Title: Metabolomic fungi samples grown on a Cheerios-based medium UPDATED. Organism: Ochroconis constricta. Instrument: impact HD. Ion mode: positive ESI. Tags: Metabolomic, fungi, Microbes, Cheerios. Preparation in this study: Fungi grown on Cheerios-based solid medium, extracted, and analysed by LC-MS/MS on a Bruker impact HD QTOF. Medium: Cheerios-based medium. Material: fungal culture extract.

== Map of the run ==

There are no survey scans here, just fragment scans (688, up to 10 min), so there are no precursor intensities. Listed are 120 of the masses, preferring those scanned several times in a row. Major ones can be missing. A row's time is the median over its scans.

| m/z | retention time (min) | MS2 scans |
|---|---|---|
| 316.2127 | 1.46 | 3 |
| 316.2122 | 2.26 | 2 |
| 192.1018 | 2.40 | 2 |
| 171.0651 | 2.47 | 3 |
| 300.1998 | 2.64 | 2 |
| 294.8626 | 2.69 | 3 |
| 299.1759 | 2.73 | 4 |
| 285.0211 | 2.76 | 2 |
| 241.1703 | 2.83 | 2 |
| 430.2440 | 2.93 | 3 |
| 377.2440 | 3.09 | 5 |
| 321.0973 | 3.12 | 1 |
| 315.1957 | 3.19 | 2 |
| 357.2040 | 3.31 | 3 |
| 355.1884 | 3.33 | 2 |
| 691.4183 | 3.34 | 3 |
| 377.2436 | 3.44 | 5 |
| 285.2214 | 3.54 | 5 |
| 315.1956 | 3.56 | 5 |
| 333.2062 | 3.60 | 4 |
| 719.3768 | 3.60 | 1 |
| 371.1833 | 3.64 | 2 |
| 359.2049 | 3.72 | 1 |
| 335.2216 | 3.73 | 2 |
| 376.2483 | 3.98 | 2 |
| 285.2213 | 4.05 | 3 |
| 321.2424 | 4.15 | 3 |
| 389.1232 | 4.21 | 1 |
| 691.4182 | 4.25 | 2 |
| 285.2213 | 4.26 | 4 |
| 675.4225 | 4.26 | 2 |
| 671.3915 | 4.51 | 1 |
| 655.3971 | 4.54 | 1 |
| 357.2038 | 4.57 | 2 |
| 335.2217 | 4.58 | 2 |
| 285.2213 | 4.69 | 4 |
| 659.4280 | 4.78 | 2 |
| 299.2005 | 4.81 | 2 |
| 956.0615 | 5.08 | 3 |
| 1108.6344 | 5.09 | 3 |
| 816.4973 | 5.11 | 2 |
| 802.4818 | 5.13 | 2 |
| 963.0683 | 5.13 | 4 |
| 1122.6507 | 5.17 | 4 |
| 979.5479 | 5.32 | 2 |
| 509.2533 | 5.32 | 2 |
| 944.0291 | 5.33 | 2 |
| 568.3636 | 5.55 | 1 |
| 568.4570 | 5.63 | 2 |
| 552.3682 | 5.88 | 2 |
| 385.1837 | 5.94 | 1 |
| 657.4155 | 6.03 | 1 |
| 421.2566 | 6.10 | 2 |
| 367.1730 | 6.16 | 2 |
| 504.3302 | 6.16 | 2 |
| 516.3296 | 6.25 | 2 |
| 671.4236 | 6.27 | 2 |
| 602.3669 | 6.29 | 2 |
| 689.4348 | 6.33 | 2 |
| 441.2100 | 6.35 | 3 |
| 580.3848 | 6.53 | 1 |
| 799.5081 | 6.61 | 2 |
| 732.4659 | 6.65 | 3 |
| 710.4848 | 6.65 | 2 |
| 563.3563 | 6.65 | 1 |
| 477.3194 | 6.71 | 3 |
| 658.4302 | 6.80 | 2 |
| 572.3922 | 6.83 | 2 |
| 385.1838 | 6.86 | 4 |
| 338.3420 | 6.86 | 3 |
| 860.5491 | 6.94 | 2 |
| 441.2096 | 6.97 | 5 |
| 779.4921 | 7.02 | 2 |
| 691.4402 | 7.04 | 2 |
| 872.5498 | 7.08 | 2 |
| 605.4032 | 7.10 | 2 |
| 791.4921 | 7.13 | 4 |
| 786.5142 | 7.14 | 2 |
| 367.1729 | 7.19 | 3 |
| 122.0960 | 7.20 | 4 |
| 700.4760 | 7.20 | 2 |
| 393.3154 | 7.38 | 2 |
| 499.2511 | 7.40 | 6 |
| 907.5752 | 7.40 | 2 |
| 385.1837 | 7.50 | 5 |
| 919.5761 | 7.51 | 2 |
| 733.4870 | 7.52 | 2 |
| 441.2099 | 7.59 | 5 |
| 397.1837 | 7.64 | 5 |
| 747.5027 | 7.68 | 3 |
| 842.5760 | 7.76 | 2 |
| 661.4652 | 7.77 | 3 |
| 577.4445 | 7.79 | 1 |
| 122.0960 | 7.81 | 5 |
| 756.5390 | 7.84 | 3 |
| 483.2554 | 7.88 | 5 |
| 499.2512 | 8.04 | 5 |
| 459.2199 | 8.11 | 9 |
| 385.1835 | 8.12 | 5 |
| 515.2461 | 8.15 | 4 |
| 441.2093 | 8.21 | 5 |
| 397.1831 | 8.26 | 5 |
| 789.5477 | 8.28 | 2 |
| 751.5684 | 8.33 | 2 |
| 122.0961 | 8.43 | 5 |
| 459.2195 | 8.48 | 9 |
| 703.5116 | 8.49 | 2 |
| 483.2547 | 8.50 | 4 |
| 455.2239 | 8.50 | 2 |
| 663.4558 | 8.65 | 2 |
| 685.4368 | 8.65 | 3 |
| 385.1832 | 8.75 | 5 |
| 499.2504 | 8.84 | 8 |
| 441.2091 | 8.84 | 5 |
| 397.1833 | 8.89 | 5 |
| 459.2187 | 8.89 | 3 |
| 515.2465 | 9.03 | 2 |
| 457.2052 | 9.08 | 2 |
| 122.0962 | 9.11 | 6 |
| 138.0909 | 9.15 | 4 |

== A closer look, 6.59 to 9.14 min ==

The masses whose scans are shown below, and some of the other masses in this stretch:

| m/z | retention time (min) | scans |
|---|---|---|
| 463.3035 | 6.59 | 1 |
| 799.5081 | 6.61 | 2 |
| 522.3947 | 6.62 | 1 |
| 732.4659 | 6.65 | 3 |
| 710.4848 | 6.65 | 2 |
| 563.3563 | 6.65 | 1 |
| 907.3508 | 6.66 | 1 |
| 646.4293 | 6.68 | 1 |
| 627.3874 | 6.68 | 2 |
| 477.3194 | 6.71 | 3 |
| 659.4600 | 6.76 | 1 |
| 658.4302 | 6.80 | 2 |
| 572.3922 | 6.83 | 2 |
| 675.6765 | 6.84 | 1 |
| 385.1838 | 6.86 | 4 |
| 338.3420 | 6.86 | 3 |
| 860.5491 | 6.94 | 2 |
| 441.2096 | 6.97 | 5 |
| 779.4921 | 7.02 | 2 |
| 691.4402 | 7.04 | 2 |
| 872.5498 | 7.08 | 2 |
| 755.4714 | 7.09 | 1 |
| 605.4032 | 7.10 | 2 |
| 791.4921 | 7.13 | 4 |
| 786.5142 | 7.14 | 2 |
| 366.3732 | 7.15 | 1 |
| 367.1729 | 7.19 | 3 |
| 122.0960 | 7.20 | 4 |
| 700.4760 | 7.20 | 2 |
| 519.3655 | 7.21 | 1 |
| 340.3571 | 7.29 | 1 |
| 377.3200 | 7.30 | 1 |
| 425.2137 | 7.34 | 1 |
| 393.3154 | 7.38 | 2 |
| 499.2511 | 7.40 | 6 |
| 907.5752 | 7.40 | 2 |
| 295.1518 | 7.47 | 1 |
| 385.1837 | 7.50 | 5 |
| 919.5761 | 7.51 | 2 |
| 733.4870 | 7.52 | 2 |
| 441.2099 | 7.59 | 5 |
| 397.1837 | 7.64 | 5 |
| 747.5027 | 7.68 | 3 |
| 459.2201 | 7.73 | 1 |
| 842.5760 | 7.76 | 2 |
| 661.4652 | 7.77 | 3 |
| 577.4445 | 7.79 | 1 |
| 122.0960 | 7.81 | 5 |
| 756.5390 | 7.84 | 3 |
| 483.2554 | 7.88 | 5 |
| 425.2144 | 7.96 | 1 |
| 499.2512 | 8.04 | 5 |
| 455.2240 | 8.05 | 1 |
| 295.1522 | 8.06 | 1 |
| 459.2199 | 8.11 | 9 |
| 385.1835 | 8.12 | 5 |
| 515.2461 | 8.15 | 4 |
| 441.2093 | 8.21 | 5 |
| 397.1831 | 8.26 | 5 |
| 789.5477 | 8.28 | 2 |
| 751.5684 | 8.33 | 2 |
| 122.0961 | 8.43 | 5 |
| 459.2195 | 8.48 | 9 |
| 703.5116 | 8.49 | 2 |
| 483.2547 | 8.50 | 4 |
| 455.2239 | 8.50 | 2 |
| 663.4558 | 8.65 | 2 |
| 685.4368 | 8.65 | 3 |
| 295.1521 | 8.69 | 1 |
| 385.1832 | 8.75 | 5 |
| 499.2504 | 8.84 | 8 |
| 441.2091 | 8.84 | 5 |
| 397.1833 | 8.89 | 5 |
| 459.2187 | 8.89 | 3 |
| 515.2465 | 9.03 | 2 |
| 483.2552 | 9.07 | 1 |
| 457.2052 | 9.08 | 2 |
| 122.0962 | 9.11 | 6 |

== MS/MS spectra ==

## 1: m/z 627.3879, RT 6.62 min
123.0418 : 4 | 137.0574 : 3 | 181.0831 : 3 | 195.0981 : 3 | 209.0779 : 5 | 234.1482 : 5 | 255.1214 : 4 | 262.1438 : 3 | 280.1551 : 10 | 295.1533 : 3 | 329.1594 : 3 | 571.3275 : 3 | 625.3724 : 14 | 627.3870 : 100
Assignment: Best ion formula, uncertain: C35H56NaO8+. (p = 0.53).
Fragment ions:
  627.3870 precursor
  329.1594 C16H25O7+
  295.1533 C16H23O5+
  255.1214 C13H19O5+
  209.0779 C9H14NaO4+
  195.0981 C9H16NaO3+
  181.0831 C8H14NaO3+
  137.0574 C6H10NaO2+

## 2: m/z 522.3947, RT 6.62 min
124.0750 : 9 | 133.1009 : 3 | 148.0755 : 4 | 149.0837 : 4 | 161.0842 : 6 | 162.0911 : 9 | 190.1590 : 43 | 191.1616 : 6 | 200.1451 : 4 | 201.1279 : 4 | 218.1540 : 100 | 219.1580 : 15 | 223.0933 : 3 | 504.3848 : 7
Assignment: Best ion formula, uncertain: C34H52NO3+. (p = 0.57).
Fragment ions:
  504.3848 C34H50NO2+ (H2O lost)
  218.1540 C14H20NO+
  201.1279 C14H17O+
  190.1590 C13H20N+
  162.0911 C10H12NO+
  124.0750 C7H10NO+

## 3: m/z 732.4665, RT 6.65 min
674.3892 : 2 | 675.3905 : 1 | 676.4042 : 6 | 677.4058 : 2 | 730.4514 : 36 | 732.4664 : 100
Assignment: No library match. Tentative formulas, best first: C39H67NNaO10+ 0.47. Neutral losses: C4H8 to 676.4042.

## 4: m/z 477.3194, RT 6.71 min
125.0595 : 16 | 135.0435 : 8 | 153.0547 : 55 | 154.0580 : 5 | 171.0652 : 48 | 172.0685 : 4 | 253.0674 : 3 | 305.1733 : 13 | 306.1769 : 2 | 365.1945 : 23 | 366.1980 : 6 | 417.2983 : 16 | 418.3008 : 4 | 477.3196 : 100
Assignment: Likely formula C26H46O6 ([M+Na]+, ion C26H46NaO6+). (p = 0.90).
Fragment ions:
  477.3196 precursor
  253.0674 C10H14NaO6+
  171.0652 C8H11O4+
  153.0547 C8H9O3+
  135.0435 C8H7O2+
  125.0595 C7H9O2+
Structure candidates for C26H46O6 [M+Na]+, most likely first:
  0.06 CCCCC(CC)COC(=O)C1CCC(OC(C)=O)CC1C(=O)OCC(CC)CCCC (in silico)
  0.04 CCCCC(CC)COC(=O)C1CC(OC(C)=O)CC(C(=O)OCC(CC)CCCC)C1 (in silico)
  0.90 other

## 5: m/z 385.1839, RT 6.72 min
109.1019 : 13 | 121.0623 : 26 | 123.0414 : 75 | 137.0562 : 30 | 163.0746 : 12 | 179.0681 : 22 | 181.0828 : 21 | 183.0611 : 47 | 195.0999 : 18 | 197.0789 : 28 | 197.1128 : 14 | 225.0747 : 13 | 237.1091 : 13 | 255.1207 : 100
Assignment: Best ion formula, uncertain: C17H30NaO8+. (p = 0.60).
Fragment ions:
  255.1207 C11H20NaO5+ (C6H10O3 lost)
  237.1091 C11H18NaO4+ (C6H12O4 lost)
  197.0789 C8H14NaO4+ (C9H16O4 lost)
  181.0828 C8H14NaO3+
  179.0681 C8H12NaO3+
  163.0746 C10H11O2+
  137.0562 C6H10NaO2+
  121.0623 C6H10NaO+
  109.1019 C8H13+

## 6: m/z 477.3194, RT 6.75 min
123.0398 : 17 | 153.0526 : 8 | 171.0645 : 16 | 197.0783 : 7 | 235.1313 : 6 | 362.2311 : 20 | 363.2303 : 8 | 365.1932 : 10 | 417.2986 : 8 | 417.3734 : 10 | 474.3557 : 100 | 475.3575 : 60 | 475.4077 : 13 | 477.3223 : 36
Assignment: Best ion formula, uncertain: C26H46NaO6+. This scan alone may not settle the call. Some main peaks are unassigned, so the spectrum may be mixed.

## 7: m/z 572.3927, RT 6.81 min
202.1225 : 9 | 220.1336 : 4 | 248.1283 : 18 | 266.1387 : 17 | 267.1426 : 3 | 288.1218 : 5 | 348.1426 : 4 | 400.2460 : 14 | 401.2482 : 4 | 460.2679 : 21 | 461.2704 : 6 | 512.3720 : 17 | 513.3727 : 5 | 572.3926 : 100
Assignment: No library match. Tentative formulas, best first: C34H54NO6+ 0.14. Neutral losses: C2H4O2 to 512.3720.

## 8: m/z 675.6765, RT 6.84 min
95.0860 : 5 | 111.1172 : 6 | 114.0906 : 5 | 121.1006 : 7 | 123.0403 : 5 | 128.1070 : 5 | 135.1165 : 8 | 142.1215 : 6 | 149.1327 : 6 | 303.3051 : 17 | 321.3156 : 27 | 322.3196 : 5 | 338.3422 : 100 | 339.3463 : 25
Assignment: The ion is C44H87N2O2+. (p = 0.99). Likely class: Fatty Acyls.
Fragment ions:
  338.3422 C22H44NO+
  321.3156 C22H41O+
  303.3051 C22H39+
  149.1327 C11H17+
  142.1215 C8H16NO+
  135.1165 C10H15+
  128.1070 C7H14NO+
  121.1006 C9H13+
  114.0906 C6H12NO+
  111.1172 C8H15+
  95.0860 C7H11+

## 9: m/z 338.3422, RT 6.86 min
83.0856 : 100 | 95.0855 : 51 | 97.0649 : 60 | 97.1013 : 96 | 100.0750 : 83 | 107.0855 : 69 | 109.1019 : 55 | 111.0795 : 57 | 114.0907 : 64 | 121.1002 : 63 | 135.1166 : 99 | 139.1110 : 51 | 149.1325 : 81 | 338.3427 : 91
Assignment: Likely formula C22H43NO ([M+H]+, ion C22H44NO+). (p = 0.96).
Fragment ions:
  338.3427 precursor
  149.1325 C11H17+
  139.1110 C9H15O+ (C13H29N lost)
  135.1166 C10H15+
  121.1002 C9H13+
  114.0907 C6H12NO+
  111.0795 C7H11O+
  109.1019 C8H13+
  107.0855 C8H11+
  100.0750 C5H10NO+
  97.1013 C7H13+
  97.0649 C6H9O+
  95.0855 C7H11+
  83.0856 C6H11+

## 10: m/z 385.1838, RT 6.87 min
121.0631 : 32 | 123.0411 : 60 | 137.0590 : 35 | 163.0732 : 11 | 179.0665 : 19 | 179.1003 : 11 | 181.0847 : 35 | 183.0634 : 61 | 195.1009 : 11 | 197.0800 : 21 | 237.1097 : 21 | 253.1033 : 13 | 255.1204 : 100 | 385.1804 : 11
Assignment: Best ion formula, uncertain: C17H30NaO8+. (p = 0.60).
Fragment ions:
  385.1804 precursor
  255.1204 C11H20NaO5+ (C6H10O3 lost)
  253.1033 C11H18NaO5+ (C6H12O3 lost)
  237.1097 C11H18NaO4+ (C6H12O4 lost)
  197.0800 C10H13O4+
  195.1009 C11H15O3+
  183.0634 C7H12NaO4+
  181.0847 C10H13O3+
  163.0732 C8H12NaO2+
  137.0590 C8H9O2+
  121.0631 C6H10NaO+

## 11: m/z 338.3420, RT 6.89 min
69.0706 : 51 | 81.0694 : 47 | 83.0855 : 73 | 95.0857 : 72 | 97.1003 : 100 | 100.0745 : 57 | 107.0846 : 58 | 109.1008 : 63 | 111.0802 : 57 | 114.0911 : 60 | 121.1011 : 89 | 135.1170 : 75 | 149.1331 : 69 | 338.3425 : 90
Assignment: Likely formula C22H43NO ([M+H]+, ion C22H44NO+). (p = 0.95).
Fragment ions:
  338.3425 precursor
  149.1331 C11H17+
  135.1170 C10H15+
  121.1011 C9H13+
  114.0911 C6H12NO+
  111.0802 C7H11O+
  109.1008 C8H13+
  107.0846 C8H11+
  97.1003 C7H13+
  95.0857 C7H11+
  83.0855 C6H11+
  81.0694 C6H9+
  69.0706 C5H9+

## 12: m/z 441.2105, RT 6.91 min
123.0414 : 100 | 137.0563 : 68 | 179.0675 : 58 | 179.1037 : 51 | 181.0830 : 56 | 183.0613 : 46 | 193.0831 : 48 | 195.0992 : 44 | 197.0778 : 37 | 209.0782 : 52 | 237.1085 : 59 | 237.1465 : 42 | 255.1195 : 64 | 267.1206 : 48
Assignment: Likely formula C20H34O9 ([M+Na]+, ion C20H34NaO9+). This scan alone may not settle the call. (p = 0.79).
Fragment ions:
  267.1206 C12H20NaO5+ (C8H14O4 lost)
  255.1195 C11H20NaO5+ (C9H14O4 lost)
  237.1465 C12H22NaO3+
  237.1085 C11H18NaO4+
  209.0782 C9H14NaO4+
  197.0778 C8H14NaO4+
  195.0992 C9H16NaO3+
  193.0831 C9H14NaO3+
  181.0830 C8H14NaO3+
  179.1037 C9H16NaO2+
  179.0675 C8H12NaO3+
  137.0563 C6H10NaO2+

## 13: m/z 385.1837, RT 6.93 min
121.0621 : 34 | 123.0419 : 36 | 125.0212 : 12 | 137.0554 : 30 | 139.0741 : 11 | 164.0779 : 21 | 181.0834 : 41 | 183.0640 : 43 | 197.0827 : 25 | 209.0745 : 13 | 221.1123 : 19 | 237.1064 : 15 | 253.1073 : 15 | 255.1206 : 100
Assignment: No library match. Formula: undetermined.

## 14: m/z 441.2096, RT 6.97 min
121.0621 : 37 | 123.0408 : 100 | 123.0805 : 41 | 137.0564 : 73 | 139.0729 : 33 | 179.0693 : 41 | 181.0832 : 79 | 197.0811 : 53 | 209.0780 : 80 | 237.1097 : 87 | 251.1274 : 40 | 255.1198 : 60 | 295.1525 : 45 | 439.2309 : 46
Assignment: Likely formula C20H34O9 ([M+Na]+, ion C20H34NaO9+). This scan alone may not settle the call. (p = 0.76).
Fragment ions:
  295.1525 C16H23O5+
  255.1198 C11H20NaO5+ (C9H14O4 lost)
  251.1274 C14H19O4+
  237.1097 C11H18NaO4+
  209.0780 C9H14NaO4+
  197.0811 C10H13O4+
  181.0832 C8H14NaO3+
  179.0693 C10H11O3+
  139.0729 C6H12NaO2+
  137.0564 C6H10NaO2+
  123.0805 C8H11O+
  121.0621 C6H10NaO+

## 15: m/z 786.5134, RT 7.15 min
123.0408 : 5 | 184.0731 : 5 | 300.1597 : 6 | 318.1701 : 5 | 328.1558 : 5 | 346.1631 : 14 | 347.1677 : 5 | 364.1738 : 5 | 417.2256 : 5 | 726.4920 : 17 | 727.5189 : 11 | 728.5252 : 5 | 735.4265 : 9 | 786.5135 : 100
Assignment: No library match. Formula: undetermined. Neutral losses: C2H4O2 to 726.4920.

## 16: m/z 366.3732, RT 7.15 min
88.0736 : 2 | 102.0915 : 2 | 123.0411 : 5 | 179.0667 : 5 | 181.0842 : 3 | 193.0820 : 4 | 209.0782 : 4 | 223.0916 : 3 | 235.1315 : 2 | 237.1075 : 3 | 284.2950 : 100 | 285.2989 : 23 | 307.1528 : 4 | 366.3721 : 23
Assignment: Tentatively N-cyclohexyloctadecanamide, CCCCCCCCCCCCCCCCCC(=O)NC1CCCCC1 or a related isomer (C24H47NO, [M+H]+). This scan alone may not settle the call. (p = 0.68).
Fragment ions:
  366.3721 precursor
  284.2950 C18H38NO+ (C6H10 lost)

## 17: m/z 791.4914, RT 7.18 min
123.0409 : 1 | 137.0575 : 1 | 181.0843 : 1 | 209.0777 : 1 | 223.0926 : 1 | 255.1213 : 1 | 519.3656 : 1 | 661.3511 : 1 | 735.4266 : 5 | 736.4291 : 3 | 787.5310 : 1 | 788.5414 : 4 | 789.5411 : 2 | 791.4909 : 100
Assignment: Best ion formula, uncertain: C42H72NaO12+. This scan alone may not settle the call.

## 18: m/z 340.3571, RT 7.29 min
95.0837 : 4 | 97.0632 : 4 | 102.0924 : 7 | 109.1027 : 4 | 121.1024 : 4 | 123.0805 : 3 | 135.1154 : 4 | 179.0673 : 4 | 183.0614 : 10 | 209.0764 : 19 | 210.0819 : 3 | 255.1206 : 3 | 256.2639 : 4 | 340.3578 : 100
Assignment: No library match. Formula: undetermined. By mass alone: 123.0805 C8H11O+.

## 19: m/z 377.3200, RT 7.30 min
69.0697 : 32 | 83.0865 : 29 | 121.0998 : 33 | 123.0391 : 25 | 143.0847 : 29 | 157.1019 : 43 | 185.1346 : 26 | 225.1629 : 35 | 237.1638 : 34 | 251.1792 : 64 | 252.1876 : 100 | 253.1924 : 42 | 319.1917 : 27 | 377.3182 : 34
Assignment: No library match. Formula: undetermined. By mass alone: 143.0847 C11H11+, 69.0697 C5H9+.

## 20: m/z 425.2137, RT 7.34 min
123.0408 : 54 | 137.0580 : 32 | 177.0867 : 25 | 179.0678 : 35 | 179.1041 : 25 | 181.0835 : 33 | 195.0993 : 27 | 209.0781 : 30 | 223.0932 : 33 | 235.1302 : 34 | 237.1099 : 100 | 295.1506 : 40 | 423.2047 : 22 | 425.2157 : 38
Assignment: Likely formula C20H34O8 ([M+Na]+, ion C20H34NaO8+). (p = 0.88).
Fragment ions:
  425.2157 precursor
  295.1506 C14H24NaO5+ (C6H10O3 lost)
  237.1099 C11H18NaO4+ (C9H16O4 lost)
  235.1302 C12H20NaO3+ (C8H14O5 lost)
  223.0932 C10H16NaO4+
  209.0781 C9H14NaO4+
  195.0993 C9H16NaO3+
  181.0835 C8H14NaO3+
  179.1041 C9H16NaO2+
  179.0678 C8H12NaO3+
  137.0580 C6H10NaO2+

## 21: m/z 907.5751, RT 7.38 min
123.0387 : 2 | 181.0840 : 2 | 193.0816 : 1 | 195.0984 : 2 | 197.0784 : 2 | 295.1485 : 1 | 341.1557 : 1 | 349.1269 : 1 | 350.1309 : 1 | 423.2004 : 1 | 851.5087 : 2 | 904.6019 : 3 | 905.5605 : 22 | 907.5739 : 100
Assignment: Best ion formula, uncertain: C48H84NaO14+. This scan alone may not settle the call.

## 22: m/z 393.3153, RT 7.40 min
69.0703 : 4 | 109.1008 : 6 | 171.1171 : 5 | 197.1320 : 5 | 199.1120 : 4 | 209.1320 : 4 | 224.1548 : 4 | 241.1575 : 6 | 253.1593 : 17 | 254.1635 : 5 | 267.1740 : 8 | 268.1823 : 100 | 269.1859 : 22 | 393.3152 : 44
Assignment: Likely formula C28H40O ([M+H]+, ion C28H41O+). This scan alone may not settle the call. (p = 0.72).
Fragment ions:
  393.3152 precursor
  268.1823 C19H24O+•
  267.1740 C19H23O+ (C9H18 lost)
  253.1593 C18H21O+ (C10H20 lost)
  241.1575 C17H21O+ (C11H20 lost)
  209.1320 C16H17+ (C12H24O lost)
  199.1120 C14H15O+ (C14H26 lost)
  197.1320 C15H17+ (C13H24O lost)
  171.1171 C13H15+
  109.1008 C8H13+

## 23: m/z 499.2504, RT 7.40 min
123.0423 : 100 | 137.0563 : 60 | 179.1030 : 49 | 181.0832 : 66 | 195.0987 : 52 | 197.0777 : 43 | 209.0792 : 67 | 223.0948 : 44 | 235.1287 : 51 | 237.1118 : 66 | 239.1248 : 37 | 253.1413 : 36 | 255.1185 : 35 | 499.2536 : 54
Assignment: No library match. Formula: undetermined.

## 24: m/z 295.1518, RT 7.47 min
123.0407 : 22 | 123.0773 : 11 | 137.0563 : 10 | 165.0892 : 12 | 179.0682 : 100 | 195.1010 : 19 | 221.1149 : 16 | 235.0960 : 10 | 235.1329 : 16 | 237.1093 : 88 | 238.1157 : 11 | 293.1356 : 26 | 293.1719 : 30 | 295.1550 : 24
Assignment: Best ion formula, uncertain: C14H24NaO5+. (p = 0.80).
Fragment ions:
  237.1093 C11H18NaO4+ (C3H6O lost)
  235.1329 C14H19O3+
  221.1149 C11H18NaO3+ (C3H6O2 lost)
  195.1010 C11H15O3+
  179.0682 C8H12NaO3+ (C6H12O2 lost)
  165.0892 C8H14NaO2+ (C6H10O3 lost)
  137.0563 C6H10NaO2+ (C8H14O3 lost)
  123.0773 C6H12NaO+ (C8H12O4 lost)
Structure candidates for C14H24O5 [M+Na]+, most likely first:
  0.16 1,2-bis[(4S)-2,2-dimethyl-1,3-dioxolan-4-yl]but-3-en-2-ol, C=CC(O)(CC1COC(C)(C)O1)C1COC(C)(C)O1
  0.84 other

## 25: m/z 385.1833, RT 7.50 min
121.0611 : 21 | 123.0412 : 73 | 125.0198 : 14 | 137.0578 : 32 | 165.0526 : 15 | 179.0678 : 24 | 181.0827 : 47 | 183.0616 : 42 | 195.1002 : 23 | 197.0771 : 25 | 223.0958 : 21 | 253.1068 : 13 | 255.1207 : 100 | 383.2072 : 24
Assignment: Best ion formula, uncertain: C17H30NaO8+. (p = 0.60).
Fragment ions:
  255.1207 C11H20NaO5+ (C6H10O3 lost)
  197.0771 C8H14NaO4+ (C9H16O4 lost)
  183.0616 C7H12NaO4+
  181.0827 C8H14NaO3+
  179.0678 C8H12NaO3+
  165.0526 C7H10NaO3+
  137.0578 C6H10NaO2+
  125.0198 C4H6NaO3+

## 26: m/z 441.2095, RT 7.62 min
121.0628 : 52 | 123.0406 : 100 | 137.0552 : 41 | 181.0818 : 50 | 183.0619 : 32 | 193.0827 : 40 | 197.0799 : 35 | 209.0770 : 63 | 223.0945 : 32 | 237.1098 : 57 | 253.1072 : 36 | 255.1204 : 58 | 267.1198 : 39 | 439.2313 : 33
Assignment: Likely formula C20H34O9 ([M+Na]+, ion C20H34NaO9+). This scan alone may not settle the call. (p = 0.81).
Fragment ions:
  267.1198 C12H20NaO5+ (C8H14O4 lost)
  255.1204 C11H20NaO5+ (C9H14O4 lost)
  253.1072 C13H17O5+
  237.1098 C11H18NaO4+
  223.0945 C10H16NaO4+
  197.0799 C10H13O4+
  193.0827 C9H14NaO3+
  183.0619 C7H12NaO4+
  121.0628 C6H10NaO+

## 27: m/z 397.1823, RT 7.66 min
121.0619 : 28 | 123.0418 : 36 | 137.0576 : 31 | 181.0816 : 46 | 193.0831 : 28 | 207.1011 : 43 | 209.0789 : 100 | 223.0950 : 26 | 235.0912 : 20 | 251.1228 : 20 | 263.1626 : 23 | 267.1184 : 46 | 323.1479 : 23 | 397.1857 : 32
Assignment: Likely formula C18H30O8 ([M+Na]+, ion C18H30NaO8+). This scan alone may not settle the call. (p = 0.82).
Fragment ions:
  397.1857 precursor
  323.1479 C17H23O6+
  209.0789 C9H14NaO4+ (C9H16O4 lost)
  207.1011 C12H15O3+
  193.0831 C9H14NaO3+
  137.0576 C6H10NaO2+
  121.0619 C6H10NaO+

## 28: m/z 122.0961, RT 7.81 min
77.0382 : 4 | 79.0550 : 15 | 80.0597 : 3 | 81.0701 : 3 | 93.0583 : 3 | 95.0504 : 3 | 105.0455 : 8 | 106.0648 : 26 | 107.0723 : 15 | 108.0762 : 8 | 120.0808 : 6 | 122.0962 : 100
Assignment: Likely formula C8H11N ([M+H]+, ion C8H12N+). (p = 0.89).
Fragment ions:
  122.0962 precursor
  107.0723 C7H9N+•
  106.0648 C7H8N+ (CH4 lost)
  81.0701 C6H9+ (C2H3N lost)
  79.0550 C6H7+ (C2H5N lost)
  77.0382 C6H5+ (C2H7N lost)
Structure candidates for C8H11N [M+H]+, most likely first:
  0.21 2,4,6-Trimethylpyridine, Cc1cc(C)nc(C)c1
  0.04 3,5-Xylidine, Cc1cc(C)cc(N)c1
  0.03 2,3-Xylidine, Cc1cccc(N)c1C
  0.03 2,4-Dimethylaniline, Cc1ccc(N)c(C)c1
  0.69 other

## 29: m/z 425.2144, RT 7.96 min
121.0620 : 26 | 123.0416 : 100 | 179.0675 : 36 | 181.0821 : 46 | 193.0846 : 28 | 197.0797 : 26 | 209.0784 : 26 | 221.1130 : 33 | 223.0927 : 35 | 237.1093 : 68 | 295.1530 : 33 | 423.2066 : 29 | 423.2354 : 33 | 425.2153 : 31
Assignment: Likely formula C20H34O8 ([M+Na]+, ion C20H34NaO8+). (p = 0.89).
Fragment ions:
  425.2153 precursor
  295.1530 C16H23O5+
  237.1093 C11H18NaO4+ (C9H16O4 lost)
  209.0784 C9H14NaO4+
  197.0797 C10H13O4+
  179.0675 C8H12NaO3+
  121.0620 C6H10NaO+

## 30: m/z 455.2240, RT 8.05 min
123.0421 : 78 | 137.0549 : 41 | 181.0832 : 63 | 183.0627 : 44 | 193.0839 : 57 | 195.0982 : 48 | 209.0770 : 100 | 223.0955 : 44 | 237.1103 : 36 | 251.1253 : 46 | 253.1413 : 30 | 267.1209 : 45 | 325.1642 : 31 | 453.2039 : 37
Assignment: Best ion formula, uncertain: C21H36NaO9+. This scan alone may not settle the call. (p = 0.75).
Fragment ions:
  325.1642 C17H25O6+
  267.1209 C12H20NaO5+ (C9H16O4 lost)
  253.1413 C12H22NaO4+
  251.1253 C12H20NaO4+
  237.1103 C11H18NaO4+
  223.0955 C12H15O4+
  195.0982 C9H16NaO3+
  193.0839 C9H14NaO3+
  183.0627 C7H12NaO4+
  181.0832 C8H14NaO3+

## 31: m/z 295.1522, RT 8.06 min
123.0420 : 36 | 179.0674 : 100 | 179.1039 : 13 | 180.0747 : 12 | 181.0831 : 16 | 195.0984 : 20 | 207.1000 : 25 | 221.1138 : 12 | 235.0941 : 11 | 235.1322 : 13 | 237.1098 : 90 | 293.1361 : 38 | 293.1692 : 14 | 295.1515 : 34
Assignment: Best ion formula, uncertain: C14H24NaO5+. (p = 0.80).
Fragment ions:
  295.1515 precursor
  237.1098 C11H18NaO4+ (C3H6O lost)
  235.1322 C14H19O3+
  235.0941 C11H16NaO4+ (C3H8O lost)
  221.1138 C11H18NaO3+ (C3H6O2 lost)
  195.0984 C9H16NaO3+ (C5H8O2 lost)
  181.0831 C8H14NaO3+ (C6H10O2 lost)
  179.1039 C9H16NaO2+ (C5H8O3 lost)
  179.0674 C8H12NaO3+ (C6H12O2 lost)
Structure candidates for C14H24O5 [M+Na]+, most likely first:
  0.16 1,2-bis[(4S)-2,2-dimethyl-1,3-dioxolan-4-yl]but-3-en-2-ol, C=CC(O)(CC1COC(C)(C)O1)C1COC(C)(C)O1
  0.84 other

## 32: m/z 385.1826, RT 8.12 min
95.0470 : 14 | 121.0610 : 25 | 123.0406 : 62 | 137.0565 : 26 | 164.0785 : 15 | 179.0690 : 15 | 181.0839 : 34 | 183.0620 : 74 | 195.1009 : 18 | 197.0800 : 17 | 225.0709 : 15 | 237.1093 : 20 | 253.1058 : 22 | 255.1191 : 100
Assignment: Best ion formula, uncertain: C17H30NaO8+. (p = 0.60).
Fragment ions:
  255.1191 C11H20NaO5+ (C6H10O3 lost)
  237.1093 C11H18NaO4+ (C6H12O4 lost)
  197.0800 C10H13O4+
  195.1009 C11H15O3+
  183.0620 C7H12NaO4+
  181.0839 C8H14NaO3+
  137.0565 C6H10NaO2+
  95.0470 C4H8NaO+

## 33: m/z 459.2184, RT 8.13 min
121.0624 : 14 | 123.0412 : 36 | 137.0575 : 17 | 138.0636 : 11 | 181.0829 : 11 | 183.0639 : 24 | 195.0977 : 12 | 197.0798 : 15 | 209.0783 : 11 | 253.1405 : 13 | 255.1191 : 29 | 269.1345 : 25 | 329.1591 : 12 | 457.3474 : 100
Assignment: Probably not a sample metabolite as such: magnesium adduct ion, MgC16H38N3O8Cl+. (p = 0.85)

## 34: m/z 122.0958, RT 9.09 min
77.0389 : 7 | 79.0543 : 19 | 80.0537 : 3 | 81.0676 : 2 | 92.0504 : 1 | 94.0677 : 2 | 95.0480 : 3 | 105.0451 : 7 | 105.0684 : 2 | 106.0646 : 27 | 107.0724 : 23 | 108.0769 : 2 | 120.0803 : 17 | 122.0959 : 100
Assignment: Likely formula C8H11N ([M+H]+, ion C8H12N+). (p = 0.89).
Fragment ions:
  122.0959 precursor
  107.0724 C7H9N+•
  106.0646 C7H8N+ (CH4 lost)
  79.0543 C6H7+ (C2H5N lost)
  77.0389 C6H5+ (C2H7N lost)
Structure candidates for C8H11N [M+H]+, most likely first:
  0.21 2,4,6-Trimethylpyridine, Cc1cc(C)nc(C)c1
  0.04 3,5-Xylidine, Cc1cc(C)cc(N)c1
  0.03 2,3-Xylidine, Cc1cccc(N)c1C
  0.03 2,4-Dimethylaniline, Cc1ccc(N)c(C)c1
  0.69 other

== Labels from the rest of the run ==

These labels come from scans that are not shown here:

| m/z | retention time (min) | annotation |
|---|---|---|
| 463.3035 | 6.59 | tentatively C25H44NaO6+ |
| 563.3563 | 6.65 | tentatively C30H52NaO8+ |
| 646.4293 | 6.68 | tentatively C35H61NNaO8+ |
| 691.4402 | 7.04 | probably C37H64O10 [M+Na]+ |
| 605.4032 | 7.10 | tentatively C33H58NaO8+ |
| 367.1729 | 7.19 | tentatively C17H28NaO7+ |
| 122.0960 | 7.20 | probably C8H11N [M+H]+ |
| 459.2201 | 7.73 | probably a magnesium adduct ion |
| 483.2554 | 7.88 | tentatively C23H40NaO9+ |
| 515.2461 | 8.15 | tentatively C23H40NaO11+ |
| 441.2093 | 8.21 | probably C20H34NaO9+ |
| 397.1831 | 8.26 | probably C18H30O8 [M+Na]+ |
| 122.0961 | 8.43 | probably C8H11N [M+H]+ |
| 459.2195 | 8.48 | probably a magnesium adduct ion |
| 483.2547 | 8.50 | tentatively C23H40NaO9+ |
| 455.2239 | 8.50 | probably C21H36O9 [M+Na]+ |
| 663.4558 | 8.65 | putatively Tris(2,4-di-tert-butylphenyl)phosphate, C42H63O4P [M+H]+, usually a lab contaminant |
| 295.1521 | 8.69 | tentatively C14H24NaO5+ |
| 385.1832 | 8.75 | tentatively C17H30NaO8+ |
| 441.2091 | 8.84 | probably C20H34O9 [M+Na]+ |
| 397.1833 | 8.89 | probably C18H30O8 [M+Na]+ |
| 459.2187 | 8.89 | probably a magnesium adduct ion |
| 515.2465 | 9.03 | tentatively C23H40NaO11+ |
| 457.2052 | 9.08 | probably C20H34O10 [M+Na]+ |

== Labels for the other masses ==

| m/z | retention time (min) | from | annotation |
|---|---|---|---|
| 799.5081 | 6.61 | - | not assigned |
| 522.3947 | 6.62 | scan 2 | tentatively C34H52NO3+ |
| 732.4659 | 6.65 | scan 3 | not assigned |
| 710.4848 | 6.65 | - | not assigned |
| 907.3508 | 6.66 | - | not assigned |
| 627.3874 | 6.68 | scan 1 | tentatively C35H56NaO8+ |
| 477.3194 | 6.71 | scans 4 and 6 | probably C26H46O6 [M+Na]+ |
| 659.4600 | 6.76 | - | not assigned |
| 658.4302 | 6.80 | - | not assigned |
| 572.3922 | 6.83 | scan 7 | not assigned |
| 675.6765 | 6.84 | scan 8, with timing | probably [2M+H]+ of the molecule that gives 338.3420 (C22H43NO) |
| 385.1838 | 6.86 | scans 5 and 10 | tentatively C17H30NaO8+ |
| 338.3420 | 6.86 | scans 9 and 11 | probably C22H43NO [M+H]+ |
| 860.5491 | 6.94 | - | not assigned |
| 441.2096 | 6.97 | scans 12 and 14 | probably C20H34O9 [M+Na]+ |
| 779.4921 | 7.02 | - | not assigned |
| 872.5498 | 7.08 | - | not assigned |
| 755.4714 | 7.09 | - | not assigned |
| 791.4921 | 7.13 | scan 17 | tentatively C42H72NaO12+ |
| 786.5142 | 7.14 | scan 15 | not assigned |
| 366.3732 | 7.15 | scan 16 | tentatively N-cyclohexyloctadecanamide or an isomer, C24H47NO [M+H]+, usually a lab contaminant |
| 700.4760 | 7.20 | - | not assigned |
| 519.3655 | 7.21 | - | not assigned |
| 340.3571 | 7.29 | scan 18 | not assigned |
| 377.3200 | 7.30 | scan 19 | not assigned |
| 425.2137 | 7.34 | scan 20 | probably C20H34O8 [M+Na]+ |
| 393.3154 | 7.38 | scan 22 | probably C28H40O [M+H]+ |
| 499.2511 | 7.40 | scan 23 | not assigned |
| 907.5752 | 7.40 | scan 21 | tentatively C48H84NaO14+ |
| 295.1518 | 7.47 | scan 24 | tentatively C14H24NaO5+ |
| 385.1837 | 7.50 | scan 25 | tentatively C17H30NaO8+ |
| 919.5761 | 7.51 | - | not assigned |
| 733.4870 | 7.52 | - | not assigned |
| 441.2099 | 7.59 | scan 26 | probably C20H34O9 [M+Na]+ |
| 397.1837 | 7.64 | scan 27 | probably C18H30O8 [M+Na]+ |
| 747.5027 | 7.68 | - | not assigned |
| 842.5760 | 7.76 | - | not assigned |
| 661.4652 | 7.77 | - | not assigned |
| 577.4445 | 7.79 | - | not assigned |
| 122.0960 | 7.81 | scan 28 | probably C8H11N [M+H]+ |
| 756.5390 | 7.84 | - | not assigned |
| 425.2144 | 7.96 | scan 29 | probably C20H34O8 [M+Na]+ |
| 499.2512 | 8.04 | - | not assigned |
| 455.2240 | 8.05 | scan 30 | tentatively C21H36NaO9+ |
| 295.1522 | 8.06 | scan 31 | tentatively C14H24NaO5+ |
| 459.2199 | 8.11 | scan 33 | probably a magnesium adduct ion |
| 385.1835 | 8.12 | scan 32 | tentatively C17H30NaO8+ |
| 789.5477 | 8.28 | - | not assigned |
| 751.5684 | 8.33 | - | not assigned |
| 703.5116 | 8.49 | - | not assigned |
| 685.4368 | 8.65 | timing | probably [M+Na]+ of the molecule that gives 663.4558 (putatively Tris(2,4-di-tert-butylphenyl)phosphate), usually a lab contaminant |
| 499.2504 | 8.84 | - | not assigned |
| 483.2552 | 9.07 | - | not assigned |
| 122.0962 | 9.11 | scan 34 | probably C8H11N [M+H]+ |

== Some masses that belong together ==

- At 6.86 min, 2 masses probably come from one molecule, C22H43NO: 338.3420 [M+H]+ and 675.6765 [2M+H]+.
- At 8.65 min, 2 masses probably come from one molecule, putatively Tris(2,4-di-tert-butylphenyl)phosphate (C42H63O4P), usually a lab contaminant: 663.4558 [M+H]+ and 685.4368 [M+Na]+.